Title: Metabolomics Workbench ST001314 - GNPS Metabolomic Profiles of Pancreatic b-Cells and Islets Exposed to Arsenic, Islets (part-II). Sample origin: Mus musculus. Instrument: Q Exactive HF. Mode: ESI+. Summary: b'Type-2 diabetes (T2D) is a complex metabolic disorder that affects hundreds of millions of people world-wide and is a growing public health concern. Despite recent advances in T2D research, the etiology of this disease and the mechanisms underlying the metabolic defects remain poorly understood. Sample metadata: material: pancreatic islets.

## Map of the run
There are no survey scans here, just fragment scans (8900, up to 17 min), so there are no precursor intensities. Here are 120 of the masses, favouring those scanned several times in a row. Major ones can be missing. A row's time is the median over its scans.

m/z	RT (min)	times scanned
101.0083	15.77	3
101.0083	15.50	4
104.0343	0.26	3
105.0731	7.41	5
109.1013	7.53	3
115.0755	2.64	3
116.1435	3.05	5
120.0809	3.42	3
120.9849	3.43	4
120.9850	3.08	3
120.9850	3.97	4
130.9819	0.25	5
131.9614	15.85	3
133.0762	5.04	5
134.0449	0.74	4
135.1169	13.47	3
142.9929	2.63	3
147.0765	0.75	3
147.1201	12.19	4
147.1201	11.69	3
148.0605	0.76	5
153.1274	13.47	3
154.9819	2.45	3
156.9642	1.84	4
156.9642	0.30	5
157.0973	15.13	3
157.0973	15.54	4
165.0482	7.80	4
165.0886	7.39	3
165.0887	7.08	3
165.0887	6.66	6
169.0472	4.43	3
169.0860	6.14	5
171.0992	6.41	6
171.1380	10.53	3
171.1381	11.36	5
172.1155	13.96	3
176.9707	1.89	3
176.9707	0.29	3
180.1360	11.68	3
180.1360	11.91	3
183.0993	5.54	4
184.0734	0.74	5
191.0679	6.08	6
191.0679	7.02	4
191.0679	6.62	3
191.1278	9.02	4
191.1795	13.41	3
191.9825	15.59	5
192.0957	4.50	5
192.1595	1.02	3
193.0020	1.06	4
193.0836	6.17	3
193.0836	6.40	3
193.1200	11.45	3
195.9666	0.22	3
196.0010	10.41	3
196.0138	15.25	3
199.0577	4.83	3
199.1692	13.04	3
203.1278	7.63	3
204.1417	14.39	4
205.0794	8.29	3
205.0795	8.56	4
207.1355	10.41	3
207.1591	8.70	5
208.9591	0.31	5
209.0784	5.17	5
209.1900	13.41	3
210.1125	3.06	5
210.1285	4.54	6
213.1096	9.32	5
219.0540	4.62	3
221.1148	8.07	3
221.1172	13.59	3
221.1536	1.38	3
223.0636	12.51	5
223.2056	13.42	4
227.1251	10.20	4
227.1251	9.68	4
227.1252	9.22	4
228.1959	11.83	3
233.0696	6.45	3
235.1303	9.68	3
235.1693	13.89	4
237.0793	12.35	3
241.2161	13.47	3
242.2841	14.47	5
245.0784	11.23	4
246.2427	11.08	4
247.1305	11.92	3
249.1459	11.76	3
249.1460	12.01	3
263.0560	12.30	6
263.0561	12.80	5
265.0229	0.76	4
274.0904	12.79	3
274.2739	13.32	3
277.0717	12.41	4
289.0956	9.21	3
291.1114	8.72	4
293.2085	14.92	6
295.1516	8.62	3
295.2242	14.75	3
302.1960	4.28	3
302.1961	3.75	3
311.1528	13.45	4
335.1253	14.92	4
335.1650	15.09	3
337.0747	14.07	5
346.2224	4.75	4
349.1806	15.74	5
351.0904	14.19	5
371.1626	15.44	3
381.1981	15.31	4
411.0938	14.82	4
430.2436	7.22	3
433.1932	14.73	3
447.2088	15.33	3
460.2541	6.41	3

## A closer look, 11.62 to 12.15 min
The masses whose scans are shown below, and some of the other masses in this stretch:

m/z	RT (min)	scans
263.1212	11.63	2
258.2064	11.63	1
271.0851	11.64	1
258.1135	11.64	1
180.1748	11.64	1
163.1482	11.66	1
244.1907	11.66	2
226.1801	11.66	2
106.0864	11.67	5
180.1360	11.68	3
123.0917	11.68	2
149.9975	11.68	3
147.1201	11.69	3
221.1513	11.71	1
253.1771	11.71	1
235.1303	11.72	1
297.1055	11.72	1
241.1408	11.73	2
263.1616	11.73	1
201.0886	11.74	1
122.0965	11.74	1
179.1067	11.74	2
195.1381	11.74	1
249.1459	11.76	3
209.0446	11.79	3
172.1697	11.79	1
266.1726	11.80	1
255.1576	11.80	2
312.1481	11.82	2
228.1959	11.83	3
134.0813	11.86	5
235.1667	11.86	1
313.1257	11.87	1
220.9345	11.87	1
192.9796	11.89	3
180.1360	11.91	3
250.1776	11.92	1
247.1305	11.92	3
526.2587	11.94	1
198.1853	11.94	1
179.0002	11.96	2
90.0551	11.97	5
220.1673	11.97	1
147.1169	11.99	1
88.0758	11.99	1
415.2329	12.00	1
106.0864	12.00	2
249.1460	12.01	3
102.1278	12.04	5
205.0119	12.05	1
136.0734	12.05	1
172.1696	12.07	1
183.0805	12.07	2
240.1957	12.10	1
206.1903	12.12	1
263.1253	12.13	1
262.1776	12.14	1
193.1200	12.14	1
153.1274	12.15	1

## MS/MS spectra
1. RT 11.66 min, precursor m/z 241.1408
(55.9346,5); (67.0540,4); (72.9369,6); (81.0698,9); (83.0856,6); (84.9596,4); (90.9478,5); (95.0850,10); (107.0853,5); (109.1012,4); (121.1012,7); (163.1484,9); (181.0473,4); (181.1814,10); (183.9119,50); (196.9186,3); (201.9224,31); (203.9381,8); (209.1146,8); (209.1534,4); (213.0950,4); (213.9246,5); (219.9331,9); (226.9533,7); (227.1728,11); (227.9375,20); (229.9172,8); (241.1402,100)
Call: Tentative composition C11H22NaO4+. Some main peaks are unassigned, so the spectrum may be mixed.

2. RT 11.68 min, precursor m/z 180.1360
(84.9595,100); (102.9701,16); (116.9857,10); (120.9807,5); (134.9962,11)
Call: Composition C9H19NNaO+; not identified further. This ion alone may not settle the call. Some main peaks are unassigned, so the spectrum may be mixed.

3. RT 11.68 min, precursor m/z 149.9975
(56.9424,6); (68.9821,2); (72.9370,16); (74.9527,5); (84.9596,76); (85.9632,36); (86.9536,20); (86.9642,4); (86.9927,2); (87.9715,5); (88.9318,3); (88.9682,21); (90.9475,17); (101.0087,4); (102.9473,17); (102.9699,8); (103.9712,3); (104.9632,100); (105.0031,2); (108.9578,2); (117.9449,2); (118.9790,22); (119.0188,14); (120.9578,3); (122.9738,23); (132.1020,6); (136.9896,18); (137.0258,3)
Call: Reads as inorganic or metal-containing ion. Confidence 0.80.

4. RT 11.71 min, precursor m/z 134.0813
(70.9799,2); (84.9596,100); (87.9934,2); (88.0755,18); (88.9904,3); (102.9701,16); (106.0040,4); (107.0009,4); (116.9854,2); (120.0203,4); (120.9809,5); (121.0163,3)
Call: Tentative composition C5H12NO3+. This ion alone may not settle the call. Some main peaks are unassigned, so the spectrum may be mixed.

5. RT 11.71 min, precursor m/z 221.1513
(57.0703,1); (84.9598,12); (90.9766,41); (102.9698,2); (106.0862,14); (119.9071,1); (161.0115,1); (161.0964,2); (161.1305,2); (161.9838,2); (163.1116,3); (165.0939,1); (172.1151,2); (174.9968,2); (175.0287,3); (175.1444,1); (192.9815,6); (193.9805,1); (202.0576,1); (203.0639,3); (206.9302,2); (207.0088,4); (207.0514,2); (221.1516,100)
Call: Tentative composition C12H22NaO2+. The call may need more than this one scan.

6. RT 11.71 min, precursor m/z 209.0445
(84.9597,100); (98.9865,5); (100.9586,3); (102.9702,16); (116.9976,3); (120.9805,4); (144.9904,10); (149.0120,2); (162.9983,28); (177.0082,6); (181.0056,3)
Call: Likely calcium adduct ion: CaC5H12N3O2Na+. Confidence 0.66.

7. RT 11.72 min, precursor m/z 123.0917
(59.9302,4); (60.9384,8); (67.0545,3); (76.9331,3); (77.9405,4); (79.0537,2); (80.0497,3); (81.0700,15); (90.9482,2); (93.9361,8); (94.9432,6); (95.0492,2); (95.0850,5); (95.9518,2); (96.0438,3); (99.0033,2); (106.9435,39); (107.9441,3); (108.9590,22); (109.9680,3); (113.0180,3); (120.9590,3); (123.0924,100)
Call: Tentative composition C7H11N2+. The call may need more than this one scan.

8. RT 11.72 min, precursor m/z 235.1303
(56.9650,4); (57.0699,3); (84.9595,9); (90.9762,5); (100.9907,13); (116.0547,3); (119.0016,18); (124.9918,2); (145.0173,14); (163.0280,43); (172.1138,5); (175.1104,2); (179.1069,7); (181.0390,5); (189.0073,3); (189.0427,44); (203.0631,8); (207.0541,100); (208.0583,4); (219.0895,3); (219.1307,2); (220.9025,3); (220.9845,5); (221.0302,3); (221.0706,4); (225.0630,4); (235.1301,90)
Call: Tentative composition C12H20NaO3+. The call may need more than this one scan. Some main peaks are unassigned, so the spectrum may be mixed.

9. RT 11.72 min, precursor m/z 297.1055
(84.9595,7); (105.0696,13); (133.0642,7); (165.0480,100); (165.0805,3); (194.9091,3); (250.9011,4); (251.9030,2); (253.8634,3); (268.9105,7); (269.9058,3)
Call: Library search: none. Ranked ion formulas (unconfirmed): C17H17N2OS+ 0.11.

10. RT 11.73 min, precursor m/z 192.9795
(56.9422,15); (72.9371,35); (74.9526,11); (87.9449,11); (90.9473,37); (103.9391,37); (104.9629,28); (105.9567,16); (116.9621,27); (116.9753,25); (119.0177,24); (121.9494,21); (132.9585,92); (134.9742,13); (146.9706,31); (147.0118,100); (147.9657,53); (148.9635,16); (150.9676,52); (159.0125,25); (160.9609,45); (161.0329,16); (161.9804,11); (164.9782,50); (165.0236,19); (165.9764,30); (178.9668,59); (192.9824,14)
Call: Reads as inorganic or metal-containing ion. Confidence 0.80.

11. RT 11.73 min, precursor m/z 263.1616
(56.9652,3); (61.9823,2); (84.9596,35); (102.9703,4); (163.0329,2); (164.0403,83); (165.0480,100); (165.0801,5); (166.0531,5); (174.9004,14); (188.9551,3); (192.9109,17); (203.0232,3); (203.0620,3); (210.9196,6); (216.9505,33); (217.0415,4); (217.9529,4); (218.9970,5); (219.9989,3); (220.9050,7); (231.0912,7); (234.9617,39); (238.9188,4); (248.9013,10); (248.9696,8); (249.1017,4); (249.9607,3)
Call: Tentative composition C14H24NaO3+. This ion alone may not settle the call.

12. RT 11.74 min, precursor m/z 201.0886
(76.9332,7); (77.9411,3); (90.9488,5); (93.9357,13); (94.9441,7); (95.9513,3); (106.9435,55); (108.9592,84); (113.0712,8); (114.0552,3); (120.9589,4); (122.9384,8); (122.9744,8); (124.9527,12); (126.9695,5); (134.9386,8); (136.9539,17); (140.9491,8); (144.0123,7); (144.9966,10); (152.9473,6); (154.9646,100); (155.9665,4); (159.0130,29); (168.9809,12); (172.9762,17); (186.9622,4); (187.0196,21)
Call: Composition C11H14NaO2+; not identified further. This ion alone may not settle the call. Some main peaks are unassigned, so the spectrum may be mixed.

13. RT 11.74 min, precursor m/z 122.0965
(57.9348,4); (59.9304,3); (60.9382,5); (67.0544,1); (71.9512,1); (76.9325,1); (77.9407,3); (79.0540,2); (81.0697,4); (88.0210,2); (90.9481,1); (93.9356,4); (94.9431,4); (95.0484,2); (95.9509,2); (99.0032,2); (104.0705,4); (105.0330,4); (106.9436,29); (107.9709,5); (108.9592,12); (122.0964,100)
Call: Tentative composition C8H12N+. The call may need more than this one scan.

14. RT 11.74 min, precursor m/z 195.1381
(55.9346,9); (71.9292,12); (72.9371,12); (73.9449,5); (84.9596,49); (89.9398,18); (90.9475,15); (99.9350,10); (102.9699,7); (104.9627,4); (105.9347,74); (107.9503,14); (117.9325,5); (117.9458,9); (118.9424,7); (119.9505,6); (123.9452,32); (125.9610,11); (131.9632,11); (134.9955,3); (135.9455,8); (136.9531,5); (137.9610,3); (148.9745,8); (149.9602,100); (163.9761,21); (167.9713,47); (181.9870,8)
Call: Tentative composition C12H19O2+. May be an in-source fragment. Some main peaks are unassigned, so the spectrum may be mixed.

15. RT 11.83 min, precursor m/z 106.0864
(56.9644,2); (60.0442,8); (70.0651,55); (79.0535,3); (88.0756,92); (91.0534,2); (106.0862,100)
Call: Composition C4H12NO2+; not identified further. Confidence 1.00. Likely class: Organonitrogen compounds.
Fragment ions: 60.0442: C2H6NO+ (C2H6O lost); 70.0651: C4H8N+ (2 H2O lost); 88.0756: C4H10NO+ (H2O lost); 106.0862: precursor

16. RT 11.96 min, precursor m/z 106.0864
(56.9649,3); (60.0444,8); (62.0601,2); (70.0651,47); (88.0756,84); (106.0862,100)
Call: Composition C4H12NO2+; not identified further. Confidence 1.00. Likely class: Organonitrogen compounds.
Fragment ions: 60.0444: C2H6NO+ (C2H6O lost); 70.0651: C4H8N+ (2 H2O lost); 88.0756: C4H10NO+ (H2O lost); 106.0862: precursor

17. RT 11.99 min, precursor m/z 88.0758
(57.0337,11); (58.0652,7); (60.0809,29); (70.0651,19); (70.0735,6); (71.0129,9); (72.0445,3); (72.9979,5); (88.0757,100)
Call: Composition C4H10NO+; not identified further. Confidence 1.00.
Fragment ions: 57.0337: C3H5O+ (CH5N lost); 58.0652: C3H8N+ (CH2O lost); 60.0809: C3H10N+ (CO lost); 70.0651: C4H8N+ (H2O lost); 72.0445: C3H6NO+ (CH4 lost); 88.0757: precursor

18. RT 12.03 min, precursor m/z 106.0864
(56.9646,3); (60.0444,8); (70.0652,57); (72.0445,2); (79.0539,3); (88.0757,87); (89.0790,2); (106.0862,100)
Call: Composition C4H12NO2+; not identified further. Confidence 1.00. Likely class: Organonitrogen compounds.
Fragment ions: 60.0444: C2H6NO+ (C2H6O lost); 70.0652: C4H8N+ (2 H2O lost); 88.0757: C4H10NO+ (H2O lost); 106.0862: precursor

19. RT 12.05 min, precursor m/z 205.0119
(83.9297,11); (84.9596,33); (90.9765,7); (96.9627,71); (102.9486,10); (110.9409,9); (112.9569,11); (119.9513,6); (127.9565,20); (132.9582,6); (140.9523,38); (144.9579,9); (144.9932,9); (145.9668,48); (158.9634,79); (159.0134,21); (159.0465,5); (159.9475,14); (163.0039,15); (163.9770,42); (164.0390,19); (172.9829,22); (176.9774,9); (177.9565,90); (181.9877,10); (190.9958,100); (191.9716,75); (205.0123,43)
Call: Reads as inorganic or metal-containing ion. Confidence 0.80.

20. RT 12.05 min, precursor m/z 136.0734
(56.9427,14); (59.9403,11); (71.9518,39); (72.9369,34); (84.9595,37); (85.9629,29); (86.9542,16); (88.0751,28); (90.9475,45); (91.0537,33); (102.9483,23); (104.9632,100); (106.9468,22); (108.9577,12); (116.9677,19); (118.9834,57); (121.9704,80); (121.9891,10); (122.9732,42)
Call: Reads as inorganic or metal-containing ion. Confidence 0.80.

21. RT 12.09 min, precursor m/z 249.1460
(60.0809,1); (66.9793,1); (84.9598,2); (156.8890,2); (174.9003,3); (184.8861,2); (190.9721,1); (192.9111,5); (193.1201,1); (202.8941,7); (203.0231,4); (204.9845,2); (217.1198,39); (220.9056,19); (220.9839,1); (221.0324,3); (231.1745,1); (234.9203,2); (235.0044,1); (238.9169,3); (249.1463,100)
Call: Composition C13H22NaO3+; not identified further. This ion alone may not settle the call. Confidence 0.90.
Fragment ions: 217.1198: C12H18NaO2+ (CH4O lost); 249.1463: precursor

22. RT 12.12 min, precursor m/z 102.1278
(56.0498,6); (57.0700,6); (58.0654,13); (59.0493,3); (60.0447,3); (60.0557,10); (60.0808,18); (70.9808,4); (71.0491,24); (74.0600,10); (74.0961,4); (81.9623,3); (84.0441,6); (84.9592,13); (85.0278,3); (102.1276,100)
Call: Composition C6H16N+; not identified further.

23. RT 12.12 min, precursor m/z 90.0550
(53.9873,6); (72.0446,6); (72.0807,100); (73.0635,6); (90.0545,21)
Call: Composition C3H8NO2+; not identified further. Some main peaks are unassigned, so the spectrum may be mixed.

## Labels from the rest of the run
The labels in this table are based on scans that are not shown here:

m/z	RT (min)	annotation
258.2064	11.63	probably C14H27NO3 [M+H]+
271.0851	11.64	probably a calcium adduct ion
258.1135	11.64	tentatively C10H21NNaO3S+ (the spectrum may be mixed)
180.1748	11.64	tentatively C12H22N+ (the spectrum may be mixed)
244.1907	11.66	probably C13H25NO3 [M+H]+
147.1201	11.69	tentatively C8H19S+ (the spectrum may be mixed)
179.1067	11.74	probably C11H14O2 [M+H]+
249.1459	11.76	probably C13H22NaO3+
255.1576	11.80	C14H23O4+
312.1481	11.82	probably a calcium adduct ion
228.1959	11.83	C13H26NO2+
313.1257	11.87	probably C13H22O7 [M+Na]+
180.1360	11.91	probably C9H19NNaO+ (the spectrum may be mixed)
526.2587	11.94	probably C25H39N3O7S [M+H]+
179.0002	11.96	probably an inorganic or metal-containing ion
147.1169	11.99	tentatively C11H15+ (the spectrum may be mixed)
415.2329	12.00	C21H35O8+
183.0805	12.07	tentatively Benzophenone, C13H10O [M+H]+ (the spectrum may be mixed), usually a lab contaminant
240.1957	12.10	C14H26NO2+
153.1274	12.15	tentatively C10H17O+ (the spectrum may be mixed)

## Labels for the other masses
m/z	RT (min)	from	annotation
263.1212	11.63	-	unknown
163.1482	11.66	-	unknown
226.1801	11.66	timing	probably [M+H-H2O]+ of the molecule that gives 244.1907 (C13H25NO3)
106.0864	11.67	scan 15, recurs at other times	C4H12NO2+ (perhaps background, or a peak's tail)
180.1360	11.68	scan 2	probably C9H19NNaO+ (the spectrum may be mixed)
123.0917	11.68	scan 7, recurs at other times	tentatively C7H11N2+ (perhaps background, or a peak's tail)
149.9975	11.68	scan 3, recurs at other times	probably an inorganic or metal-containing ion (perhaps background, or a peak's tail)
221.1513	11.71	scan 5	tentatively C12H22NaO2+
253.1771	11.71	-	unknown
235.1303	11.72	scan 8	tentatively C12H20NaO3+ (the spectrum may be mixed)
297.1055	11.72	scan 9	unknown
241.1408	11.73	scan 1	tentatively C11H22NaO4+ (the spectrum may be mixed)
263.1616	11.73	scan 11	tentatively C14H24NaO3+
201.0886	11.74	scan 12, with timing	probably [M+Na]+ of the molecule that gives 179.1067 (C11H14O2)
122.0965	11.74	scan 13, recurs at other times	tentatively C8H12N+ (perhaps background, or a peak's tail)
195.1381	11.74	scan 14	tentatively C12H19O2+ (the spectrum may be mixed)
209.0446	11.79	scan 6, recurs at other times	probably a calcium adduct ion (perhaps background, or a peak's tail)
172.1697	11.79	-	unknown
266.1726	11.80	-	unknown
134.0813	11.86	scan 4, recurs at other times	tentatively C5H12NO3+ (the spectrum may be mixed) (perhaps background, or a peak's tail)
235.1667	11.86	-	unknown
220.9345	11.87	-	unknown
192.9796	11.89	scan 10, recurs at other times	probably an inorganic or metal-containing ion (perhaps background, or a peak's tail)
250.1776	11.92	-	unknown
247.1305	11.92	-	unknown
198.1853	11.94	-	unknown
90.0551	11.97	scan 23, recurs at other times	probably C3H8NO2+ (the spectrum may be mixed) (perhaps background, or a peak's tail)
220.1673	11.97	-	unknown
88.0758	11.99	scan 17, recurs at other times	C4H10NO+ (perhaps background, or a peak's tail)
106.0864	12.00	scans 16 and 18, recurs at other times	C4H12NO2+ (perhaps background, or a peak's tail)
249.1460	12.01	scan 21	probably C13H22NaO3+
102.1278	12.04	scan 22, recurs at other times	probably C6H16N+ (perhaps background, or a peak's tail)
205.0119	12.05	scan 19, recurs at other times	probably an inorganic or metal-containing ion (perhaps background, or a peak's tail)
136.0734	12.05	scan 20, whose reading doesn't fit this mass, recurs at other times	unknown (perhaps background, or a peak's tail)
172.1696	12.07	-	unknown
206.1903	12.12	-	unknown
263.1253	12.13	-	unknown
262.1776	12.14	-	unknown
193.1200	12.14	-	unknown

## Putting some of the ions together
- At 11.66 min, 2 masses probably come from one molecule, C13H25NO3: 244.1907 [M+H]+ and 226.1801 [M+H-H2O]+.
- At 11.74 min, 2 masses probably come from one molecule, C11H14O2: 179.1067 [M+H]+ and 201.0886 [M+Na]+.